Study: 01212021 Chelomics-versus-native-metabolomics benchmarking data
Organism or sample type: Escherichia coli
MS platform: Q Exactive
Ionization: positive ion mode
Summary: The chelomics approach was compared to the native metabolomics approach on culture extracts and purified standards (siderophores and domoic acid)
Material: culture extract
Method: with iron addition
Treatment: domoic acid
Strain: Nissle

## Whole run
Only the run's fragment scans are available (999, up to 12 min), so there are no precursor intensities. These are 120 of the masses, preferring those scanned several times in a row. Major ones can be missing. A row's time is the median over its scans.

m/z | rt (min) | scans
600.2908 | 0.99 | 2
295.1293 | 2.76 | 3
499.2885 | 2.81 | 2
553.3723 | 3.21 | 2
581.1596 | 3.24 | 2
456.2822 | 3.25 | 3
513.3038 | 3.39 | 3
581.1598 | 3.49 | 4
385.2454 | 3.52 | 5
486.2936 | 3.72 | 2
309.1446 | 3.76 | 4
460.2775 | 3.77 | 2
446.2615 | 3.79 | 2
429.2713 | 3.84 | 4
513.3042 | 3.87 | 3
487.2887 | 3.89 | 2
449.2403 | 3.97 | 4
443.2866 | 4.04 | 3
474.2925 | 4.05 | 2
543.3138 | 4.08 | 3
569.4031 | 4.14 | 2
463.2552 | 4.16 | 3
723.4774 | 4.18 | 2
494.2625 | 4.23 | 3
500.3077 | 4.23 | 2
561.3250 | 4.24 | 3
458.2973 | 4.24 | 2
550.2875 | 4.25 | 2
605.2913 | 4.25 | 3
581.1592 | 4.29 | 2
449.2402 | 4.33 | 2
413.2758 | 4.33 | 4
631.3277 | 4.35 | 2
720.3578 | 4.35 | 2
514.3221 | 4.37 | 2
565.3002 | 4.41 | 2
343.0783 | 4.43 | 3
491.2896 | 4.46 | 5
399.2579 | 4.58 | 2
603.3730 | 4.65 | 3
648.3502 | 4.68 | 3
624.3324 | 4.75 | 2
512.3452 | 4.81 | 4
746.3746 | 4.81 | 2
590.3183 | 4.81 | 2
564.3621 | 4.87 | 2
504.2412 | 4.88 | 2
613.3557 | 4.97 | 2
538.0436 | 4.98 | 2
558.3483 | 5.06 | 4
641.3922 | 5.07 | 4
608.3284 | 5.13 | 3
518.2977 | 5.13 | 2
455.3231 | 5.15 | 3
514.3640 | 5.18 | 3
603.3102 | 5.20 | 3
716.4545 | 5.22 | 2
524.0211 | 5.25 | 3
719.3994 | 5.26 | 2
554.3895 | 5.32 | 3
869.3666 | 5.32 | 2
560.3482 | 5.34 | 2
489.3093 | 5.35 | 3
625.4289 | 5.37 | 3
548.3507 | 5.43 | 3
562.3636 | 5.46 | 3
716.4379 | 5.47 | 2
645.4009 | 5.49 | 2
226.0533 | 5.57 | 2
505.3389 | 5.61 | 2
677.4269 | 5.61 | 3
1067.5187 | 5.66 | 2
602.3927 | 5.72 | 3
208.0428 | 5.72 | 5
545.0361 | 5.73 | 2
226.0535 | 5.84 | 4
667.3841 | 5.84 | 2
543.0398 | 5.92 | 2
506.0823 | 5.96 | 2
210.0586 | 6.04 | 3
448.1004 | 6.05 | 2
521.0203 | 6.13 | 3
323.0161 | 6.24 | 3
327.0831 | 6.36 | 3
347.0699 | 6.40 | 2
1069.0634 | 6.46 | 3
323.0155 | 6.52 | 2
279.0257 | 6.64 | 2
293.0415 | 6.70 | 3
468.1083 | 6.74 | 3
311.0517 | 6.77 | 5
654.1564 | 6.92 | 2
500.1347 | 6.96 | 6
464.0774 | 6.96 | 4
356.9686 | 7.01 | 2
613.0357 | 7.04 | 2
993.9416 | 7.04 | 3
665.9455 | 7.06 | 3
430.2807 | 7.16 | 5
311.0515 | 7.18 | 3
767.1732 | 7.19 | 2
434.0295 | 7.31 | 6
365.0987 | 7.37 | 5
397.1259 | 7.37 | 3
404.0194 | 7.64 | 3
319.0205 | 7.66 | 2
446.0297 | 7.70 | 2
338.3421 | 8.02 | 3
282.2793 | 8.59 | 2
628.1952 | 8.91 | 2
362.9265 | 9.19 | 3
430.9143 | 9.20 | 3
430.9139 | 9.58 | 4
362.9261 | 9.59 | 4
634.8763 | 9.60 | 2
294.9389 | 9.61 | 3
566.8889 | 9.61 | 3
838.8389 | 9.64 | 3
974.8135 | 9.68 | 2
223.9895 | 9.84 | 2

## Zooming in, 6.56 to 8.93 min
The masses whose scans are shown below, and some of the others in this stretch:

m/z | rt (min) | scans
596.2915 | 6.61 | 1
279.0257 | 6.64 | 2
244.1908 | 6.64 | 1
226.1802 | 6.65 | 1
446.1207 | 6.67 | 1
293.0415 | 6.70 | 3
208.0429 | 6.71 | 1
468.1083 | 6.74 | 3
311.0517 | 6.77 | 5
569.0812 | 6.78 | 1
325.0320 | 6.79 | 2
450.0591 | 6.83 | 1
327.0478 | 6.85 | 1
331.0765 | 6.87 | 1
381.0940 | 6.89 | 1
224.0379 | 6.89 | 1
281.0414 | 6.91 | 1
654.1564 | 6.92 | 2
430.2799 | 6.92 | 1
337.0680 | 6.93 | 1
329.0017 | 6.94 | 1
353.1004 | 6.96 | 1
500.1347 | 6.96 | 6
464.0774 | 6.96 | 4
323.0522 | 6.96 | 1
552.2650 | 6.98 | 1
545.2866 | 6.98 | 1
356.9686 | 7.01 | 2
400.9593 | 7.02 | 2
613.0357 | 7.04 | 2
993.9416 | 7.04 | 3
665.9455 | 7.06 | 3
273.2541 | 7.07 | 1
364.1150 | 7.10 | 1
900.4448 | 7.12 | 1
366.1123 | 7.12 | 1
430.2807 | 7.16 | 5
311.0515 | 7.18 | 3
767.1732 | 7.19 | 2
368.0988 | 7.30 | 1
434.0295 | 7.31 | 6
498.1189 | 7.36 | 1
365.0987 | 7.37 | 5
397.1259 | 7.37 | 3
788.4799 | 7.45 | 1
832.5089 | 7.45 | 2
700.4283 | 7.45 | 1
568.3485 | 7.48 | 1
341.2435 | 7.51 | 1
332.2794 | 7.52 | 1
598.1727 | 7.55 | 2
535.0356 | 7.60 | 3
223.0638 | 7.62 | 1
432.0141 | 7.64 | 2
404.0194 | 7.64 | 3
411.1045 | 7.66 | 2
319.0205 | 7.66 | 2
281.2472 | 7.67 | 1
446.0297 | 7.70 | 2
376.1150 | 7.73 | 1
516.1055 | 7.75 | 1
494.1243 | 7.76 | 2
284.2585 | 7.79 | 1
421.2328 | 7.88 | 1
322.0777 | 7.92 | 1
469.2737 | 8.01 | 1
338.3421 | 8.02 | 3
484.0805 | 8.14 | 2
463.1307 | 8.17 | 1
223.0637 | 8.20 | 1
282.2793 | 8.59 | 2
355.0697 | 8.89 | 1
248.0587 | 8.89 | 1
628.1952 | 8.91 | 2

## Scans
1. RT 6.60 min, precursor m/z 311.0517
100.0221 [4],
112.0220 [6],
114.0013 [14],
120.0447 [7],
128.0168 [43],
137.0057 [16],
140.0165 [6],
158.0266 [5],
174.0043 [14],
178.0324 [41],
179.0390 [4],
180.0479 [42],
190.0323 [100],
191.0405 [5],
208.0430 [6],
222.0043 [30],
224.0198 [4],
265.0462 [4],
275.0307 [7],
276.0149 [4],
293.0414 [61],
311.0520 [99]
Tentatively O=C(O)C1CSC(C2CSC(c3ccccc3O)=N2)N1 (C13H14N2O3S2, [M+H]+).
Candidates for C13H14N2O3S2 [M+H]+, with the chance of each:
  69% O=C(O)C1CSC(C2CSC(c3ccccc3O)=N2)N1
  31% not listed
Assigned peaks:
  112.0220: C5H6NS+ (C8H9NO3S lost)
  114.0013: C4H4NOS+ (C9H11NO2S lost)
  120.0447: C7H6NO+ (C6H9NO2S2 lost)
  128.0168: C5H6NOS+ (C8H9NO2S lost)
  137.0057: C7H5OS+ (C6H10N2O2S lost)
  140.0165: C6H6NOS+ (C7H9NO2S lost)
  158.0266: C6H8NO2S+ (C7H7NOS lost)
  174.0043: C6H8NOS2+ (C7H7NO2 lost)
  178.0324: C9H8NOS+ (C4H7NO2S lost)
  180.0479: C9H10NOS+ (C4H5NO2S lost)
  190.0323: C10H8NOS+ (C3H7NO2S lost)
  208.0430: C10H10NO2S+ (C3H5NOS lost)
  222.0043: C10H8NOS2+ (C3H7NO2 lost)
  275.0307: C13H11N2OS2+ (2 H2O lost)
  293.0414: C13H13N2O2S2+ (H2O lost)
  311.0520: precursor

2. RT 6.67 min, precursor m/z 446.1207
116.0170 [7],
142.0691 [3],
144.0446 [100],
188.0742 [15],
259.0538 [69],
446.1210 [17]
Tentative formulas, best first: C21H24N3O4S2+, score 0.52. If right, neutral C21H23N3O4S2, [M+H]+. If C21H24N3O4S2+: assigned ions: 259.0538 C13H11N2O2S+, 188.0742 C8H14NO2S+, 144.0446 C9H6NO+, 116.0170 C4H6NOS+.

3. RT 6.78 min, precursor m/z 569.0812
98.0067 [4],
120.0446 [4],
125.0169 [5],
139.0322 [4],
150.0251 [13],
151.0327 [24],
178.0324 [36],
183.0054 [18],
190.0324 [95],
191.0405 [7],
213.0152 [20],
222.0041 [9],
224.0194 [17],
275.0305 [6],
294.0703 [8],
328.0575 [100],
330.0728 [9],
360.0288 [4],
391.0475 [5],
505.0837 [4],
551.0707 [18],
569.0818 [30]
Neutral losses: H2O to 551.0707. Tentative formulas, best first: C24H26ClN2O8S2+, score 0.11.

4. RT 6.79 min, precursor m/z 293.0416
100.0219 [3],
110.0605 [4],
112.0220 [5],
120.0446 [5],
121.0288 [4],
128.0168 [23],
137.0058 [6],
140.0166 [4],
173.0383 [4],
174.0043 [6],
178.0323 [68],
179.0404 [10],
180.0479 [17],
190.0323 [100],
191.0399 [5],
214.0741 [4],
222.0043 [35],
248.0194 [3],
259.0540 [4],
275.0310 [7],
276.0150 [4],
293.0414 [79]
Appears at about the same time as scan 1, and together they fit one molecule, C13H14N2O3S2, as [M+H]+ there and [M+H-H2O]+ here. So this ion is probably C13H13N2O2S2+.
Candidates for C13H12N2O2S2 [M+H]+, with the chance of each:
  15% O=CC1=CSC(C2CSC(c3ccccc3O)=N2)N1 (in silico)
  85% not listed
Assigned peaks:
  110.0605: C6H8NO+ (C7H5NOS2 lost)
  112.0220: C5H6NS+ (C8H7NO2S lost)
  120.0446: C7H6NO+ (C6H7NOS2 lost)
  121.0288: C7H5O2+ (C6H8N2S2 lost)
  128.0168: C5H6NOS+ (C8H7NOS lost)
  137.0058: C7H5OS+ (C6H8N2OS lost)
  174.0043: C6H8NOS2+ (C7H5NO lost)
  178.0323: C9H8NOS+ (C4H5NOS lost)
  180.0479: C9H10NOS+ (C4H3NOS lost)
  190.0323: C10H8NOS+ (C3H5NOS lost)
  222.0043: C10H8NOS2+ (C3H5NO lost)
  275.0310: C13H11N2OS2+ (H2O lost)
  276.0150: C13H10NO2S2+ (NH3 lost)
  293.0414: precursor

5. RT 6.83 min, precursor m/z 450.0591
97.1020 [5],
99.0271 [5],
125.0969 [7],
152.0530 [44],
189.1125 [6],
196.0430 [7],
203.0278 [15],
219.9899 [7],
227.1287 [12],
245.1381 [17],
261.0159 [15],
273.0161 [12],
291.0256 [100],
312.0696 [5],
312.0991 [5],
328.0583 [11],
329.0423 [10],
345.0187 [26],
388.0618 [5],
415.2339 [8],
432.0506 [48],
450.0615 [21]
Neutral losses: H2O to 432.0506. By mass alone: 125.0969 C8H13O+. Tentative formulas, best first: C14H22NNaO10PS+, score 0.18.

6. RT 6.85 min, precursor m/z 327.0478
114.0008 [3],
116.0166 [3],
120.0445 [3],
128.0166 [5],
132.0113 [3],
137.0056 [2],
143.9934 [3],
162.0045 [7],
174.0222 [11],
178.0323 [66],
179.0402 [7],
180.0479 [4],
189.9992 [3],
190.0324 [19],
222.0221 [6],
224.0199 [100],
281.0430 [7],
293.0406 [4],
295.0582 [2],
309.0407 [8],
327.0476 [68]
Best ion formula, uncertain: C13H15N2O4S2+.
Assigned peaks:
  128.0166: C5H6NOS+ (C8H9NO3S lost)
  162.0045: C5H8NOS2+ (C8H7NO3 lost)
  174.0222: C6H8NO3S+ (C7H7NOS lost)
  178.0323: C9H8NOS+ (C4H7NO3S lost)
  180.0479: C9H10NOS+ (C4H5NO3S lost)
  190.0324: C10H8NOS+ (C3H7NO3S lost)
  222.0221: C10H8NO3S+ (C3H7NOS lost)
  224.0199: C10H10NOS2+ (C3H5NO3 lost)
  281.0430: C12H13N2O2S2+ (CH2O2 lost)
  327.0476: precursor

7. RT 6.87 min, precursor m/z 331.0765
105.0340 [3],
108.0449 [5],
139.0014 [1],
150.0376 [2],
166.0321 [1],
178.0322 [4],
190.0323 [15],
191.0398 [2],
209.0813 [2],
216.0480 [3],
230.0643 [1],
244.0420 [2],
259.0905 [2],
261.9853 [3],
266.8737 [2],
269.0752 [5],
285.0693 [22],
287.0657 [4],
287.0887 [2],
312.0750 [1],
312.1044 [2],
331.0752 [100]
Ion C16H15N2O4S+, likely [M+H]+ of C16H14N2O4S; structure open.
Assigned peaks:
  105.0340: C7H5O+
  108.0449: C6H6NO+
  150.0376: C8H8NS+ (C8H7NO4 lost)
  166.0321: C8H8NOS+ (C8H7NO3 lost)
  178.0322: C9H8NOS+ (C7H7NO3 lost)
  190.0323: C10H8NOS+ (C6H7NO3 lost)
  216.0480: C12H10NOS+ (C4H5NO3 lost)
  230.0643: C13H12NOS+ (C3H3NO3 lost)
  259.0905: C14H15N2OS+ (C2O3 lost)
  269.0752: C15H13N2OS+ (CH2O3 lost)
  285.0693: C15H13N2O2S+ (CH2O2 lost)
  331.0752: precursor

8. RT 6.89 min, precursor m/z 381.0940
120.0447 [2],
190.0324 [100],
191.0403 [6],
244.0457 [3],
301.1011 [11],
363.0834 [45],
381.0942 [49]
Best ion formula, uncertain: C17H21N2O4S2+.
Assigned peaks:
  190.0324: C10H8NOS+ (C7H13NO3S lost)
  301.1011: C16H17N2O2S+ (CH4O2S lost)
  363.0834: C17H19N2O3S2+ (H2O lost)
  381.0942: precursor

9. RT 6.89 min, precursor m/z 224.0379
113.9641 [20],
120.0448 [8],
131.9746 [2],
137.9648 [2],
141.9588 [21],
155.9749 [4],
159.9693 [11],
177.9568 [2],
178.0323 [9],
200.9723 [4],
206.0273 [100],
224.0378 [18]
Tentatively Dihydroaeruginoic acid, O=C(O)C1CSC(c2ccccc2O)=N1 (C10H9NO3S, [M+H]+).
Candidates for C10H9NO3S [M+H]+, with the chance of each:
  64% Dihydroaeruginoic acid, O=C(O)C1CSC(c2ccccc2O)=N1
  36% not listed
Assigned peaks:
  113.9641: C3NO2S+ (C7H10O lost)
  120.0448: C7H6NO+ (C3H4O2S lost)
  178.0323: C9H8NOS+ (CH2O2 lost)
  206.0273: C10H8NO2S+ (H2O lost)
  224.0378: precursor

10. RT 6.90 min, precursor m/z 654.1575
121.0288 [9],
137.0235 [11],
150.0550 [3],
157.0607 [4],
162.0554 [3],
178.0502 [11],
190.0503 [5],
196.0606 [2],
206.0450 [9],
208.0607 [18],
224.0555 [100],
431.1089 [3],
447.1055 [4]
Ion C30H28N3O14+, likely [M+H]+ of C30H27N3O14; structure open.
Assigned peaks:
  121.0288: C7H5O2+
  137.0235: C7H5O3+
  157.0607: C6H9N2O3+
  178.0502: C9H8NO3+
  190.0503: C10H8NO3+
  206.0450: C10H8NO4+
  208.0607: C10H10NO4+
  224.0555: C10H10NO5+
  447.1055: C20H19N2O10+

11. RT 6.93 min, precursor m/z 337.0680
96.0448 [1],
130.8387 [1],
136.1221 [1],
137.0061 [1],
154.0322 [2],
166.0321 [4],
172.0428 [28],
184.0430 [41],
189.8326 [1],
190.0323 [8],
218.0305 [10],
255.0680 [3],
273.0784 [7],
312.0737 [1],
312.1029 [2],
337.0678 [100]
Tentatively O=C1CC(O)C2CSC(C3CSC(c4ccccc4O)=N3)N12 (C15H16N2O3S2, [M+H]+).
Candidates for C15H16N2O3S2 [M+H]+, with the chance of each:
  56% O=C1CC(O)C2CSC(C3CSC(c4ccccc4O)=N3)N12
  44% not listed
Assigned peaks:
  154.0322: C7H8NOS+ (C8H9NO2S lost)
  166.0321: C8H8NOS+ (C7H9NO2S lost)
  172.0428: C7H10NO2S+ (C8H7NOS lost)
  184.0430: C8H10NO2S+ (C7H7NOS lost)
  190.0323: C10H8NOS+ (C5H9NO2S lost)
  218.0305: C8H12NO2S2+ (C7H5NO lost)
  337.0678: precursor

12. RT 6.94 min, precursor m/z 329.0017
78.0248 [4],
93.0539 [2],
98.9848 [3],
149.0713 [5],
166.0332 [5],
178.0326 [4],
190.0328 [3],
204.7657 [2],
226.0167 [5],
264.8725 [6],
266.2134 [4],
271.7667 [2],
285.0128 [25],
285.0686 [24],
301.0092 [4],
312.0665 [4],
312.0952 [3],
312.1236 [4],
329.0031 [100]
Ion formula C13H10N2NaO3S2+; adduct and structure open. This ion alone may not settle the call.

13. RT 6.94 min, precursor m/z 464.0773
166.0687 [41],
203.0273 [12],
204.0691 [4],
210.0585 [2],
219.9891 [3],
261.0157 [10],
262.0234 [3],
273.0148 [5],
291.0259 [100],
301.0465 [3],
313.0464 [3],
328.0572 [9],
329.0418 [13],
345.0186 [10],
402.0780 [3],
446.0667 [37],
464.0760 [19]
Best ion formula, uncertain: C20H22N3O4S3+.
Assigned peaks:
  166.0687: C9H12NS+
  203.0273: C10H7N2OS+
  204.0691: C8H14NO3S+
  261.0157: C12H9N2OS2+
  291.0259: C13H11N2O2S2+ (C7H11NO2S lost)
  328.0572: C16H14N3OS2+ (C4H8O3S lost)
  329.0418: C16H13N2O2S2+ (C4H9NO2S lost)
  345.0186: C16H13N2OS3+ (C4H9NO3 lost)
  446.0667: C20H20N3O3S3+ (H2O lost)
  464.0760: precursor

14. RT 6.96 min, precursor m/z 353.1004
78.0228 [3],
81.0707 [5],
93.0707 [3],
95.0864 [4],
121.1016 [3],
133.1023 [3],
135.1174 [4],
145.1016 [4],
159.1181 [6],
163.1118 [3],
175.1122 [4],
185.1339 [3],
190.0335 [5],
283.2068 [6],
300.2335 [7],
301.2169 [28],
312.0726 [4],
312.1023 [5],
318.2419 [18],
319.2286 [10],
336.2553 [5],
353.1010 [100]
By mass alone: 159.1181 C12H15+, 145.1016 C11H13+, 135.1174 C10H15+, 133.1023 C10H13+, 121.1016 C9H13+, 95.0864 C7H11+, 93.0707 C7H9+, 81.0707 C6H9+.

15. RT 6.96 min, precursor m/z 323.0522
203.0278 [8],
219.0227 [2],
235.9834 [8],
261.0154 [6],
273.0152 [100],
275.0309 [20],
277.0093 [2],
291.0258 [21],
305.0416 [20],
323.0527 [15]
Best ion formula, uncertain: C14H15N2O3S2+.
Assigned peaks:
  203.0278: C10H7N2OS+ (C4H8O2S lost)
  235.9834: C10H6NO2S2+ (C4H9NO lost)
  261.0154: C12H9N2OS2+ (C2H6O2 lost)
  273.0152: C13H9N2OS2+
  275.0309: C13H11N2OS2+ (CH4O2 lost)
  291.0258: C13H11N2O2S2+ (CH4O lost)
  305.0416: C14H13N2O2S2+ (H2O lost)
  323.0527: precursor

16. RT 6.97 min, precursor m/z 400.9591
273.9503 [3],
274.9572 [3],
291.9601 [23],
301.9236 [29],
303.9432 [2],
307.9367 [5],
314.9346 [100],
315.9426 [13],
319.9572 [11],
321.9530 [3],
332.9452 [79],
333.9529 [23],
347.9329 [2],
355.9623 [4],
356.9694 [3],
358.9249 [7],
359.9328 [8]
Likely inorganic or metal-containing ion.

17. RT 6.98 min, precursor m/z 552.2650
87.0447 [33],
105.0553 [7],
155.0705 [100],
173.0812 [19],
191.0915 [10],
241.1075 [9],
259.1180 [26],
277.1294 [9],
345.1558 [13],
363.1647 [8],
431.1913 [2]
[M+NH4]+ of C24H38O13, probably CC(O)CC(=O)OC(C)CC(=O)OC(C)CC(=O)OC(C)CC(=O)OC(C)CC(=O)OC(C)CC(=O)O.
Candidates for C24H38O13 [M+NH4]+, with the chance of each:
  76% CC(O)CC(=O)OC(C)CC(=O)OC(C)CC(=O)OC(C)CC(=O)OC(C)CC(=O)OC(C)CC(=O)O
  24% not listed
Assigned peaks:
  87.0447: C4H7O2+
  105.0553: C4H9O3+
  155.0705: C8H11O3+
  173.0812: C8H13O4+
  191.0915: C8H15O5+
  241.1075: C12H17O5+
  259.1180: C12H19O6+
  277.1294: C12H21O7+
  345.1558: C16H25O8+
  363.1647: C16H27O9+ (C8H15NO4 lost)

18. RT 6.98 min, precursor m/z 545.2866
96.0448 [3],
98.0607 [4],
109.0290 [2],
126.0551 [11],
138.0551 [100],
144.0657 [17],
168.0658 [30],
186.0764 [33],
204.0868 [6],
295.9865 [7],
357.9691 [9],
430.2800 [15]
Ion C22H46N2O11P+, likely [M+NH4]+ of C22H42NO11P; structure open.
Candidates for C22H42NO11P [M+NH4]+, with the chance of each:
  28% CCCCCCCCCCCC(O)CC(=O)OC1C(O)C(CO)OC(OP(=O)(O)O)C1NC(C)=O
  72% not listed
Assigned peaks:
  98.0607: C5H8NO+
  126.0551: C6H8NO2+
  138.0551: C7H8NO2+
  144.0657: C6H10NO3+
  168.0658: C8H10NO3+
  186.0764: C8H12NO4+
  204.0868: C8H14NO5+

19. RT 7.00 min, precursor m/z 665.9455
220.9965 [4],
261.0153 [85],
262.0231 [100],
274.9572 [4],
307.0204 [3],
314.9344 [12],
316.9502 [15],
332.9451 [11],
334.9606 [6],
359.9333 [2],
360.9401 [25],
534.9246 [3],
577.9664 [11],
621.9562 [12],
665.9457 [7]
Likely inorganic or metal-containing ion.

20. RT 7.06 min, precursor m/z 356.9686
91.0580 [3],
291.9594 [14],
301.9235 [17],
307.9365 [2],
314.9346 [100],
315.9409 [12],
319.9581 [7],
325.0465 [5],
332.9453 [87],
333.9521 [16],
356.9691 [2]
Likely inorganic or metal-containing ion.

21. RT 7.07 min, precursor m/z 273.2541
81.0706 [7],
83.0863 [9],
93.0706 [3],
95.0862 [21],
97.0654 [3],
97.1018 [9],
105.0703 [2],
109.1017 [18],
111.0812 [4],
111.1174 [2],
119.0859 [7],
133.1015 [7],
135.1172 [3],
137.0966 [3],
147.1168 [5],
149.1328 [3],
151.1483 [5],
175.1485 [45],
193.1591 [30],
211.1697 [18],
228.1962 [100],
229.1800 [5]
Neutral losses: C2H7N to 228.1962. By mass alone: 109.1017 C8H13+, 97.1018 C7H13+, 95.0862 C7H11+, 83.0863 C6H11+, 81.0706 C6H9+. Tentative formulas, best first: C15H33N2O2+, score 0.17.

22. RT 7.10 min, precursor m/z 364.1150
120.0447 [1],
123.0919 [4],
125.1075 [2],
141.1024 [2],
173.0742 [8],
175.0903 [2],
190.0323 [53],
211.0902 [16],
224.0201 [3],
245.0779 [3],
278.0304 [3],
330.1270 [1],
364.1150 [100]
Ion C17H22N3O2S2+, likely [M+H]+ of C17H21N3O2S2; structure open.
Assigned peaks:
  123.0919: C7H11N2+
  125.1075: C7H13N2+
  141.1024: C7H13N2O+
  173.0742: C7H13N2OS+ (C10H9NOS lost)
  190.0323: C10H8NOS+ (C7H14N2OS lost)
  211.0902: C10H15N2OS+ (C7H7NOS lost)
  224.0201: C10H10NOS2+ (C7H12N2O lost)
  245.0779: C10H17N2OS2+ (C7H5NO lost)
  278.0304: C13H12NO2S2+ (C4H10N2 lost)
  364.1150: precursor

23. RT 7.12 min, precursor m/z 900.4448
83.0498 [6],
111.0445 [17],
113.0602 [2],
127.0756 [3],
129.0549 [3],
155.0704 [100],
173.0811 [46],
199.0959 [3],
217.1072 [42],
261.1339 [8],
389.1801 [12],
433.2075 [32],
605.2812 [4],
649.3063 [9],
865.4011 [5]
Ion C40H70NO21+, likely [M+NH4]+ of C40H66O21; structure open.
Assigned peaks:
  83.0498: C5H7O+
  111.0445: C6H7O2+
  155.0704: C8H11O3+
  173.0811: C8H13O4+
  217.1072: C10H17O5+
  261.1339: C12H21O6+
  389.1801: C28H23NO+•
  433.2075: C20H33O10+
  649.3063: C30H49O15+

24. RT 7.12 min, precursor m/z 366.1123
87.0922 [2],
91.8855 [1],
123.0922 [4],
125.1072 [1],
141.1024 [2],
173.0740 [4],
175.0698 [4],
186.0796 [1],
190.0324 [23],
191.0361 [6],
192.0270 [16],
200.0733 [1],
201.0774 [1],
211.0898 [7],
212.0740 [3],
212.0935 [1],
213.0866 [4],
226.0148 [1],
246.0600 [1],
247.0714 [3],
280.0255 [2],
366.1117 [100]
Ion C17H22N3O2S2+, likely [M+H]+ of C17H21N3O2S2; structure open. What was isolated is the M+2 isotope of that ion.

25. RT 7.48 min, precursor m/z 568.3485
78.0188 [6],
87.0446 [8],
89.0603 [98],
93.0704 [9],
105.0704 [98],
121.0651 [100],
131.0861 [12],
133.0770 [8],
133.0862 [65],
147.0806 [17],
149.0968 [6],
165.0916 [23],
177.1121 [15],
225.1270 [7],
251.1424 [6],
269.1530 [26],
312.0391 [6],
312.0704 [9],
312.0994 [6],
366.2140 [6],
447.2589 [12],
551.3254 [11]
Ion C30H50NO9+, likely [M+NH4]+ of C30H46O9; structure open.
Candidates for C30H46O9 [M+NH4]+, with the chance of each:
  10% CC(c1ccccc1)c1ccc(OCCOCCOCCOCCOCCOCCOCCOCCO)cc1 (in silico)
  90% not listed
Assigned peaks:
  87.0446: C4H7O2+
  89.0603: C4H9O2+
  93.0704: C7H9+
  105.0704: C8H9+
  121.0651: C8H9O+
  131.0861: C10H11+
  133.0862: C6H13O3+
  147.0806: C10H11O+
  149.0968: C10H13O+
  165.0916: C10H13O2+
  177.1121: C8H17O4+
  366.2140: C16H32NO8+
  447.2589: C22H39O9+ (C8H11N lost)
  551.3254: C30H47O9+ (NH3 lost)

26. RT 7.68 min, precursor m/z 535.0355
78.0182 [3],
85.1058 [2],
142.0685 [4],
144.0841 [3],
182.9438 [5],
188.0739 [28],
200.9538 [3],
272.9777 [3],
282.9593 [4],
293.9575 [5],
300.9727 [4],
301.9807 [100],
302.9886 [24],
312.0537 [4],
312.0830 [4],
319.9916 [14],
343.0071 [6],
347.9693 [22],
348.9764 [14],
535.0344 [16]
Likely inorganic or metal-containing ion.

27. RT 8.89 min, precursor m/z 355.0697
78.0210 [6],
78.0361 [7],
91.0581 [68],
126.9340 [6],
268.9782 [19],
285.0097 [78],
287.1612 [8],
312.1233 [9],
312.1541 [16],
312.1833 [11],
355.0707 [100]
Likely siloxane background ion.

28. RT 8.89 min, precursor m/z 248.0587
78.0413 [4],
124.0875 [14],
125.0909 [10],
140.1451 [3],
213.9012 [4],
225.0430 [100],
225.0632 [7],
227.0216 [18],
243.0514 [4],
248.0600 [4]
Likely siloxane background ion.

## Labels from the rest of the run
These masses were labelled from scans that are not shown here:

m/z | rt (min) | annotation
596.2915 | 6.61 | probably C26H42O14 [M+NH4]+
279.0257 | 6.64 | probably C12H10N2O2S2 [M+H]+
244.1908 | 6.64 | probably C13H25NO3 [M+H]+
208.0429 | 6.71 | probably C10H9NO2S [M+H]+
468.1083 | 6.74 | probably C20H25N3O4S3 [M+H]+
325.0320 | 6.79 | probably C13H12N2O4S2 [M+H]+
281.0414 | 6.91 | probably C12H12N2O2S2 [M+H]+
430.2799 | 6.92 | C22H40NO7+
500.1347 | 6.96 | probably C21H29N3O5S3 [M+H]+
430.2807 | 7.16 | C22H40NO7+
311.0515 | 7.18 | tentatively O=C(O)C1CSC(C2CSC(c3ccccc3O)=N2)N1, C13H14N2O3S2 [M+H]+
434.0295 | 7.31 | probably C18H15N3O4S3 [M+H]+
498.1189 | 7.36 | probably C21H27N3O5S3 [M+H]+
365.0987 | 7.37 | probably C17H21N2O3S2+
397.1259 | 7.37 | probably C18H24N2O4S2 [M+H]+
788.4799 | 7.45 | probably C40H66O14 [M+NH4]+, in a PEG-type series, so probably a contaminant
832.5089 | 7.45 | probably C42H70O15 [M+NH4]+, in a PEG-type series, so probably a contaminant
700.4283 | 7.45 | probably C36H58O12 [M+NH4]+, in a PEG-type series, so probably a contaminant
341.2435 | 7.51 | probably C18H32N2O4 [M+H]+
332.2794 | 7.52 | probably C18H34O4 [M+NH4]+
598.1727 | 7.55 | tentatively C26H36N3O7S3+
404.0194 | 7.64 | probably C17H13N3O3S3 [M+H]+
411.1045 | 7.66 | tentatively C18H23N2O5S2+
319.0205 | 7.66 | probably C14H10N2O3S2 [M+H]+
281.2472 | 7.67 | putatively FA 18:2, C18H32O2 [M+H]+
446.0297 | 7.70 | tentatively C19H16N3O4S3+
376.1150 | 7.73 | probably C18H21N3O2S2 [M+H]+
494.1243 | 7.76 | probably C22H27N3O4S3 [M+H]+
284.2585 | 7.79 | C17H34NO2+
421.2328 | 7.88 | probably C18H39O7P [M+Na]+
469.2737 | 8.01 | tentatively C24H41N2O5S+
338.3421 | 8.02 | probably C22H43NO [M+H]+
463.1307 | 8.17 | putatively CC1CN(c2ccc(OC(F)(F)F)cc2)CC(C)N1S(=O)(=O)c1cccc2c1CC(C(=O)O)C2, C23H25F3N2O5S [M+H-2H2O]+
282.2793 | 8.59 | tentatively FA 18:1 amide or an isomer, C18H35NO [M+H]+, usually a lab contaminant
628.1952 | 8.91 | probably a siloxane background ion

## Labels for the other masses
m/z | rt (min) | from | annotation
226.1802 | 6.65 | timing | probably [M+H-H2O]+ of the molecule that gives 244.1908 (C13H25NO3)
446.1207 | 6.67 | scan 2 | unknown
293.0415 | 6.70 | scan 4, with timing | probably [M+H-H2O]+ of the molecule that gives 311.0517 (tentatively O=C(O)C1CSC(C2CSC(c3ccccc3O)=N2)N1)
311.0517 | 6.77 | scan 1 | tentatively O=C(O)C1CSC(C2CSC(c3ccccc3O)=N2)N1, C13H14N2O3S2 [M+H]+
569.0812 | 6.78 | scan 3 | unknown
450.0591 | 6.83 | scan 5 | unknown
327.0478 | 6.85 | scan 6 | tentatively C13H15N2O4S2+
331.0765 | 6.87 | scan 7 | probably C16H14N2O4S [M+H]+
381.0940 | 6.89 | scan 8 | tentatively C17H21N2O4S2+
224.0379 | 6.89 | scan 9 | tentatively Dihydroaeruginoic acid, C10H9NO3S [M+H]+
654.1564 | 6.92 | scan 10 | probably C30H27N3O14 [M+H]+
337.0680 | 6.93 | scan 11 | tentatively O=C1CC(O)C2CSC(C3CSC(c4ccccc4O)=N3)N12, C15H16N2O3S2 [M+H]+
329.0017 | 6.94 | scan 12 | probably C13H10N2NaO3S2+
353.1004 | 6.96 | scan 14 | unknown
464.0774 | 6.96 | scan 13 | tentatively C20H22N3O4S3+
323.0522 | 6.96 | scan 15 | tentatively C14H15N2O3S2+
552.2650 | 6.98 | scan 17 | likely CC(O)CC(=O)OC(C)CC(=O)OC(C)CC(=O)OC(C)CC(=O)OC(C)CC(=O)OC(C)CC(=O)O, C24H38O13 [M+NH4]+, usually a lab contaminant
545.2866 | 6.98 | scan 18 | probably C22H42NO11P [M+NH4]+
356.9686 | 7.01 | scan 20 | probably an inorganic or metal-containing ion
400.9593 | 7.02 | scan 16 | probably an inorganic or metal-containing ion
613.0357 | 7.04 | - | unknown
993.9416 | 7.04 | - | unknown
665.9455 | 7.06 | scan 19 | probably an inorganic or metal-containing ion
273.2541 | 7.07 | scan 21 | unknown
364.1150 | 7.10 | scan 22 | probably C17H21N3O2S2 [M+H]+
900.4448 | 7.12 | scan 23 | probably C40H66O21 [M+NH4]+
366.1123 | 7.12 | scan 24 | perhaps an isotope peak of C17H22N3O2S2+
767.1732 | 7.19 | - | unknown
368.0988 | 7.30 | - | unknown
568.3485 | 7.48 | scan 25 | probably C30H46O9 [M+NH4]+
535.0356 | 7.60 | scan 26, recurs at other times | probably an inorganic or metal-containing ion (perhaps background, or a peak's tail)
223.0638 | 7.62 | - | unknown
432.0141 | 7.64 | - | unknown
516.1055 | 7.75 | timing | probably [M+Na]+ of the molecule that gives 494.1243 (C22H27N3O4S3)
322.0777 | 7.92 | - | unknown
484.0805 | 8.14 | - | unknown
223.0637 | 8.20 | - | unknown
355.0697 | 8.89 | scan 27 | probably a siloxane background ion
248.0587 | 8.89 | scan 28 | probably a siloxane background ion

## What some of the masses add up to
- At 6.64 min, 2 masses probably come from one molecule, C13H25NO3: 244.1908 [M+H]+ and 226.1802 [M+H-H2O]+.
- At 6.77 min, 2 masses probably come from one molecule, tentatively O=C(O)C1CSC(C2CSC(c3ccccc3O)=N2)N1 (C13H14N2O3S2): 311.0517 [M+H]+ and 293.0415 [M+H-H2O]+.
- At 7.76 min, 2 masses probably come from one molecule, C22H27N3O4S3: 494.1243 [M+H]+ and 516.1055 [M+Na]+.